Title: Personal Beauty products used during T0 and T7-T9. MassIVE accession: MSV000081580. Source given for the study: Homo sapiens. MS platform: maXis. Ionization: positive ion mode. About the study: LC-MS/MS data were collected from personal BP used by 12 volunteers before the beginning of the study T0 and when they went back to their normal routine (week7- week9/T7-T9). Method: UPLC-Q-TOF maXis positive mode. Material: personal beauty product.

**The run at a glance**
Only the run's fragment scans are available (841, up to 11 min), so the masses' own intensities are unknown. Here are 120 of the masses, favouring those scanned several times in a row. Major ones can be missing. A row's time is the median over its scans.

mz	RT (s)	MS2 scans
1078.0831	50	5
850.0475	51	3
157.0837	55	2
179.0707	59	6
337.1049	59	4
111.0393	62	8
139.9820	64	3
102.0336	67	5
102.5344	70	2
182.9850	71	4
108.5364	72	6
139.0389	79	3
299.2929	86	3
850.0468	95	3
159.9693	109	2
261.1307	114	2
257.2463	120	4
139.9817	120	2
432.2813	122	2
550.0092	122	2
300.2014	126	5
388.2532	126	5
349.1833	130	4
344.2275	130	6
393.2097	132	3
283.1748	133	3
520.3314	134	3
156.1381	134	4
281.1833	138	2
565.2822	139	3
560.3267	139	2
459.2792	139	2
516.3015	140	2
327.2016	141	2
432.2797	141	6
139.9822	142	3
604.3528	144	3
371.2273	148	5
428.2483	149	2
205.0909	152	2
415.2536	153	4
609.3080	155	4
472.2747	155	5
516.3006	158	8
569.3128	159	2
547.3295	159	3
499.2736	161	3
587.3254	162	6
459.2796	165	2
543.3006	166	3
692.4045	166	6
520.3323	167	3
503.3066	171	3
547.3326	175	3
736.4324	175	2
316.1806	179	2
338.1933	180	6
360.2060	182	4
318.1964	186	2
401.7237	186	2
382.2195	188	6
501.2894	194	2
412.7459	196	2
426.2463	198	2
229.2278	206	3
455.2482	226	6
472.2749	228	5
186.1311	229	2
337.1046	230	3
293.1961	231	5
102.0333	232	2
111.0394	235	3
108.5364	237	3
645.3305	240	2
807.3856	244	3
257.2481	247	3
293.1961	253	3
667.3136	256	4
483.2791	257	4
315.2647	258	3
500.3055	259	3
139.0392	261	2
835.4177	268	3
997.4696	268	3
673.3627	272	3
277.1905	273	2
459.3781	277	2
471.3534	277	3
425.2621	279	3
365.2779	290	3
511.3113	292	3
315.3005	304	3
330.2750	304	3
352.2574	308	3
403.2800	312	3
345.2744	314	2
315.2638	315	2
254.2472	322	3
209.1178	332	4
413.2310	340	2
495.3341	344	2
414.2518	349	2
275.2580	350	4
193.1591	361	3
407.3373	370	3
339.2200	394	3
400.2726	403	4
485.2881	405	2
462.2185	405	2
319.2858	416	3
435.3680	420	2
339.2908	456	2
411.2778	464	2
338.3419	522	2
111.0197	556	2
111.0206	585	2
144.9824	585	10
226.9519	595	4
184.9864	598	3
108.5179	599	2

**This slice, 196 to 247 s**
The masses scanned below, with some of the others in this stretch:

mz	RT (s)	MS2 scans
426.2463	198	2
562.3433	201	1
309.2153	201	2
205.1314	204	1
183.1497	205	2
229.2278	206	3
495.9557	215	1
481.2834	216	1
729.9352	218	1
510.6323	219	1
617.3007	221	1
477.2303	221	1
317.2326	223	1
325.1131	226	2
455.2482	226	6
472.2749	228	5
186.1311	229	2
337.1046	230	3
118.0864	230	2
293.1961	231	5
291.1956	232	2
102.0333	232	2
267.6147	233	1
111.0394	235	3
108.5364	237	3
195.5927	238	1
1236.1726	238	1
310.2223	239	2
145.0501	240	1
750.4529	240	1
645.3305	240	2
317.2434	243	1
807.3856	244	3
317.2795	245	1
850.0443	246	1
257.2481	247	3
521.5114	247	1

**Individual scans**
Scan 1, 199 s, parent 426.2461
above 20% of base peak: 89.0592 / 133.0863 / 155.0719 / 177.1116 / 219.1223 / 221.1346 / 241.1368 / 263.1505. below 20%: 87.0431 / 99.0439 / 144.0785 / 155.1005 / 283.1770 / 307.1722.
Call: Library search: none. No formula scored well. Small ions: 89.0592 C4H9O2+, 87.0431 C4H7O2+. Possible markers: 89.0592 (polyethylene glycol unit).

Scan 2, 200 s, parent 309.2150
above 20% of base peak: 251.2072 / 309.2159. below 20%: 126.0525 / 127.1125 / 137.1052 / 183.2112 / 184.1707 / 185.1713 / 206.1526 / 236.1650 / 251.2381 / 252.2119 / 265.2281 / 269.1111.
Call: Assigned ions: 251.2072 C13H28N2NaO+, 236.1650 C14H22NO2+, 184.1707 C11H22NO+, 137.1052 C6H14N2Na+, 127.1125 C8H15O+, 126.0525 C4H9NNaO2+. Likely carboxymethyl-dimethyl-[3-(octanoylamino)propyl]azanium, CCCCCCCC(=O)NCCC[N+](C)(C)CC(=O)[O-] (C15H30N2O3, [M+Na]+).
Structure candidates for C15H30N2O3 [M+Na]+, most likely first:
carboxymethyl-dimethyl-[3-(octanoylamino)propyl]azanium, CCCCCCCC(=O)NCCC[N+](C)(C)CC(=O)[O-]: 0.72
something else: 0.28

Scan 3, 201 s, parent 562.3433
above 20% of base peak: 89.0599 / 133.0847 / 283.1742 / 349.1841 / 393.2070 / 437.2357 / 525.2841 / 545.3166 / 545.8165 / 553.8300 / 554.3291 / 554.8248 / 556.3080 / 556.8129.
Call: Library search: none. No formula scored well. Precursor loses NH3 to 545.3166. Small ions: 89.0599 C4H9O2+. Possible markers: 89.0599 (polyethylene glycol unit).

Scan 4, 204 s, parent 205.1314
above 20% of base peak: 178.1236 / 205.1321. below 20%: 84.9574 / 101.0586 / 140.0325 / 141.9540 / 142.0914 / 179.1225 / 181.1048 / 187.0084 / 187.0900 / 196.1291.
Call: Tentative composition C10H18N2NaO+. A better scan would help confirm this.

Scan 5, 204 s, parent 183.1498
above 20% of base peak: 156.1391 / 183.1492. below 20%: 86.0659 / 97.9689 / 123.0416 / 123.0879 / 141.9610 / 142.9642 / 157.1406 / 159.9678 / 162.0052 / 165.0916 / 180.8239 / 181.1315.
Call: C10H19N2O+; most likely C10H18N2O as [M+H]+. No structure assigned.

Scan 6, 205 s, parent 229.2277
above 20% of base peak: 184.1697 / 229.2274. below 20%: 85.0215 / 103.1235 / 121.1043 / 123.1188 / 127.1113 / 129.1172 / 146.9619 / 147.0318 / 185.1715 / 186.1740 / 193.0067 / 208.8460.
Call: Tentative composition C13H29N2O+. This spectrum alone may not be enough to confirm it.
Structure candidates for C13H28N2O [M+H]+, most likely first:
N-[3-(dimethylamino)propyl]octanamide, CCCCCCCC(=O)NCCCN(C)C: 0.48
something else: 0.52

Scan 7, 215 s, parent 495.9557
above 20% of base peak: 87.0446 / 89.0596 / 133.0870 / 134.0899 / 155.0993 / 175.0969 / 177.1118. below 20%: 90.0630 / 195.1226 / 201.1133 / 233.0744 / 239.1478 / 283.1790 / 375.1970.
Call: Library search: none. No formula scored well. Small ions: 89.0596 C4H9O2+, 87.0446 C4H7O2+. Possible markers: 89.0596 (polyethylene glycol unit).

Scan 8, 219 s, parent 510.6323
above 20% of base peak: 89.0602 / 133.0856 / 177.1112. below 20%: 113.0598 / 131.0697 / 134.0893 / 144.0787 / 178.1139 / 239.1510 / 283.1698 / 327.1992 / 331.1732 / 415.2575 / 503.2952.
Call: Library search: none. No formula scored well. Small ions: 89.0602 C4H9O2+. Possible markers: 89.0602 (polyethylene glycol unit).

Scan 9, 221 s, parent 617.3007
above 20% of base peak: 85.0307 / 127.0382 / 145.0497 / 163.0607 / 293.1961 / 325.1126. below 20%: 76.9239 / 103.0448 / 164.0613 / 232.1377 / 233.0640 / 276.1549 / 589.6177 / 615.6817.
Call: Peaks explained: 163.0607 C6H11O5+, 145.0497 C6H9O4+. Tentative composition C26H49O16+.
Structure candidates for C26H48O16 [M+H]+, most likely first:
CCCCCCCCOC1OC(COC2OC(CO)C(O)C(O)C2O)C(O)C(OC2OC(CO)C(O)C(O)C2O)C1O: 0.14
CCCCCCCCOC1OC(C(O)CO)C(O)C1OC1OC(C(O)CO)C(O)C1OC1OC(C(O)CO)C(O)C1O: 0.04
CCCCCCCCOC1OC(COC2OC(COC3OC(CO)C(O)C(O)C3O)C(O)C(O)C2O)C(O)C(O)C1O: 0.04
something else: 0.78

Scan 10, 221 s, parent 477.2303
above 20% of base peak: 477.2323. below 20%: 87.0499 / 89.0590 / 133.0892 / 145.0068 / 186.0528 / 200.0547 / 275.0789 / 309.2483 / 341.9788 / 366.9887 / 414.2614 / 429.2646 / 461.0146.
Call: Composition C20H38NaO11+; not identified further. This ion alone may not settle the call. Some main peaks are unassigned, so the spectrum may be mixed.

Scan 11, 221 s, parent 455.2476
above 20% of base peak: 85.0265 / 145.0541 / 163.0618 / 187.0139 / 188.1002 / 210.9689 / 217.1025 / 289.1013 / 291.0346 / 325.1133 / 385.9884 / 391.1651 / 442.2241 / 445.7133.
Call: Composition C20H39O11+; not identified further. A better scan would help confirm this. Some main peaks are unassigned, so the spectrum may be mixed.

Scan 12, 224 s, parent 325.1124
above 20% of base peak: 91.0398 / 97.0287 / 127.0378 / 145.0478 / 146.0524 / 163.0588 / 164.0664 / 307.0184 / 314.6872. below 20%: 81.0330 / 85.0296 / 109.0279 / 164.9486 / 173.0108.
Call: Assigned product ions: 163.0588 C6H11O5+, 127.0378 C6H7O3+, 91.0398 C3H7O3+. Composition C12H21O10+; not identified further.

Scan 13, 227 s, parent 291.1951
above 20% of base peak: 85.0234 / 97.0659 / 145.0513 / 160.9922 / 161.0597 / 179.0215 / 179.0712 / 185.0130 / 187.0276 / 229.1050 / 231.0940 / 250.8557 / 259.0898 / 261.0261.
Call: Assigned ions: 179.0712 C10H11O3+, 161.0597 C10H9O2+. [M+H]+ of C18H26O3; a weak lead is Octinoxate, CCCCC(CC)COC(=O)C=Cc1ccc(OC)cc1 or something close to it. Some main peaks are unassigned, so the spectrum may be mixed.

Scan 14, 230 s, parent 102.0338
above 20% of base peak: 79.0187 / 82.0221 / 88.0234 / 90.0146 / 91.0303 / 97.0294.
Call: Tentative composition C7H4N+. This ion alone may not settle the call. Some main peaks are unassigned, so the spectrum may be mixed.

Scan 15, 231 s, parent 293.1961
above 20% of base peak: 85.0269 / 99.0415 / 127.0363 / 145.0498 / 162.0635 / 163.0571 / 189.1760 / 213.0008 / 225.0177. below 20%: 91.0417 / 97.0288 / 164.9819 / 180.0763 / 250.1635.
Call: C14H29O6+; most likely C14H28O6 as [M+H]+. No structure assigned. Some main peaks are unassigned, so the spectrum may be mixed.

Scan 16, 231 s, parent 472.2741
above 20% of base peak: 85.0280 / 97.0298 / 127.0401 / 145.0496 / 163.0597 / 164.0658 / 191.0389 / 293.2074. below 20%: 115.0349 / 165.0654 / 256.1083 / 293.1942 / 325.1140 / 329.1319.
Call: Tentative composition C20H42NO11+. This ion alone may not settle the call.

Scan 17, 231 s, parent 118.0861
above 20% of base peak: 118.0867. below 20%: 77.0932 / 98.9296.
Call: Tentative composition C5H12NO2+. A better scan would help confirm this.

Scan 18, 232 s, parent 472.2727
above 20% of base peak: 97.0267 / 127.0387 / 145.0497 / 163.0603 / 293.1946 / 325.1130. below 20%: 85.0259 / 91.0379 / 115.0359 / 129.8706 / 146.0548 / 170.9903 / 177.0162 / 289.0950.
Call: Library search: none. No formula scored well. Small ions: 91.0379 C3H7O3+.

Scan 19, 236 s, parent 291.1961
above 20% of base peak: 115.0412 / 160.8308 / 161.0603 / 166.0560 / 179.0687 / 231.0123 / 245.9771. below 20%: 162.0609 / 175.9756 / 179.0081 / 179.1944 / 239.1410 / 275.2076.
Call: Peaks explained: 179.0687 C10H11O3+, 161.0603 C10H9O2+. [M+H]+ of C18H26O3; a weak lead is Octinoxate, CCCCC(CC)COC(=O)C=Cc1ccc(OC)cc1 or something close to it.

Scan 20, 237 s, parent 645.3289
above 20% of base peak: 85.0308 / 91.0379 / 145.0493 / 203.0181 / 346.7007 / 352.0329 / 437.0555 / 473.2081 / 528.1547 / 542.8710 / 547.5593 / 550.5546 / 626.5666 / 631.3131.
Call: Tentative composition C28H53O16+. A better scan would help confirm this. Some main peaks are unassigned, so the spectrum may be mixed.

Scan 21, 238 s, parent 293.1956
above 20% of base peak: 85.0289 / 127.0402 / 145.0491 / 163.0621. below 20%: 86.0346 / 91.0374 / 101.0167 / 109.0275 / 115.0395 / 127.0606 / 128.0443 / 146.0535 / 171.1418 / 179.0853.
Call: C14H29O6+; most likely C14H28O6 as [M+H]+. No structure assigned. A better scan would help confirm this.

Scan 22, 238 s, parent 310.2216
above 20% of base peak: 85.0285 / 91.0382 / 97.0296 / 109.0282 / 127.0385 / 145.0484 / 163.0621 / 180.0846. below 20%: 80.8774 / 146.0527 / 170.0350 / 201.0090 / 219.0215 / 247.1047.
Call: Tentative composition C14H32NO6+. This ion alone may not settle the call.

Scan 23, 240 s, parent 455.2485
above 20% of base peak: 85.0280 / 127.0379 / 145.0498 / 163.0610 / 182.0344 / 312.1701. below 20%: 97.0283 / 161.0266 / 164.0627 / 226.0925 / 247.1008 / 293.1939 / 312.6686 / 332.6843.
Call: Tentative composition C20H39O11+.
Structure candidates for C20H38O11 [M+H]+, most likely first:
CCCCCCCCOC1OC(CO)C(OC2OC(CO)C(O)C(O)C2O)C(O)C1O: 0.09
CCCCCCCCOC1OC(COC2OC(C(O)CO)C(O)C2O)C(O)C(O)C1O: 0.05
CCCCCCCCOC1OC(C(O)CO)C(O)C1OC1OC(C(O)CO)C(O)C1O: 0.03
something else: 0.83

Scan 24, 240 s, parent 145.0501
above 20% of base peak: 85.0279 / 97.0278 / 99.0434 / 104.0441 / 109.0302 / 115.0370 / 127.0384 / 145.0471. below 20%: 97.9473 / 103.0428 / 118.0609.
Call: Fragments: 97.0278 C5H5O2+, 85.0279 C4H5O2+. Composition C6H9O4+; not identified further.

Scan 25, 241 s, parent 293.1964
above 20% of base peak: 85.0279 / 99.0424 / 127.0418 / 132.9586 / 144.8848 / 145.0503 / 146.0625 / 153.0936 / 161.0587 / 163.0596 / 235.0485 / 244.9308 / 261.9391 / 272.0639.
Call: Peaks explained: 163.0596 C6H11O5+, 145.0503 C6H9O4+, 85.0279 C4H5O2+. C14H29O6+; most likely C14H28O6 as [M+H]+. No structure assigned. Some main peaks are unassigned, so the spectrum may be mixed.

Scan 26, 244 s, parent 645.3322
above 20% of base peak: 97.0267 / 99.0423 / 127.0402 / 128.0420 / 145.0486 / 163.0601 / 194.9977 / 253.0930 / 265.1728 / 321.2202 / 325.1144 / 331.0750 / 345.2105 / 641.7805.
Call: Peaks explained: 325.1144 C12H21O10+, 321.2202 C23H29O+, 163.0601 C6H11O5+, 145.0486 C6H9O4+. Tentative composition C28H53O16+.

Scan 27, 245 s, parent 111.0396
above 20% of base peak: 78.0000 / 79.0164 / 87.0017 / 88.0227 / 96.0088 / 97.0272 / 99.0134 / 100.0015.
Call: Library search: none. No formula scored well.

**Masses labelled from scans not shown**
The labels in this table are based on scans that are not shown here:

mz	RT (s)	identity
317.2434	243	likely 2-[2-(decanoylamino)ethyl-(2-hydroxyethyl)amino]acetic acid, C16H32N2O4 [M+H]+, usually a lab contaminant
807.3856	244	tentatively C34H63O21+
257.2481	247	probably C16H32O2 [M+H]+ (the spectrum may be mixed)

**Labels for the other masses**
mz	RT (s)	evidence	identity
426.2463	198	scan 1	unknown
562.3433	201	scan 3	unknown
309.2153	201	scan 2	likely carboxymethyl-dimethyl-[3-(octanoylamino)propyl]azanium, C15H30N2O3 [M+Na]+, usually a lab contaminant
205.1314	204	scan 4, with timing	probably [M+Na]+ of the molecule that gives 183.1497 (C10H18N2O)
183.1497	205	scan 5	probably C10H18N2O [M+H]+
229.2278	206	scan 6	tentatively C13H29N2O+
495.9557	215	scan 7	unknown
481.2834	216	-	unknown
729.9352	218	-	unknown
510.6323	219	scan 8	unknown
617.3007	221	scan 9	tentatively C26H49O16+
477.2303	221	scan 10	probably C20H38NaO11+ (the spectrum may be mixed)
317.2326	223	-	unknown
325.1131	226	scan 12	C12H21O10+
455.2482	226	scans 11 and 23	probably C20H39O11+ (the spectrum may be mixed)
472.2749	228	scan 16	tentatively C20H42NO11+
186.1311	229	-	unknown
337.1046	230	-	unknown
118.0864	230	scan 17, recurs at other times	tentatively C5H12NO2+ (perhaps background, or a peak's tail)
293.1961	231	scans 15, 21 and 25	probably C14H28O6 [M+H]+ (the spectrum may be mixed)
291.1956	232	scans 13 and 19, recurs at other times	tentatively Octinoxate or an isomer, C18H26O3 [M+H]+ (the spectrum may be mixed), usually a lab contaminant (perhaps background, or a peak's tail)
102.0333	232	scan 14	tentatively C7H4N+ (the spectrum may be mixed)
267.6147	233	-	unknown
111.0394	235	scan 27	unknown
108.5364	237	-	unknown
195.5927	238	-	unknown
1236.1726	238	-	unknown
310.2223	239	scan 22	tentatively C14H32NO6+
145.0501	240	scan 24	C6H9O4+
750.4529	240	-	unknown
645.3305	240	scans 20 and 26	tentatively C28H53O16+ (the spectrum may be mixed)
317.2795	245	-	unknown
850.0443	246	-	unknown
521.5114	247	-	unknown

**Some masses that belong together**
- At 205 s, 2 masses probably come from one molecule, C10H18N2O: 183.1497 [M+H]+ and 205.1314 [M+Na]+.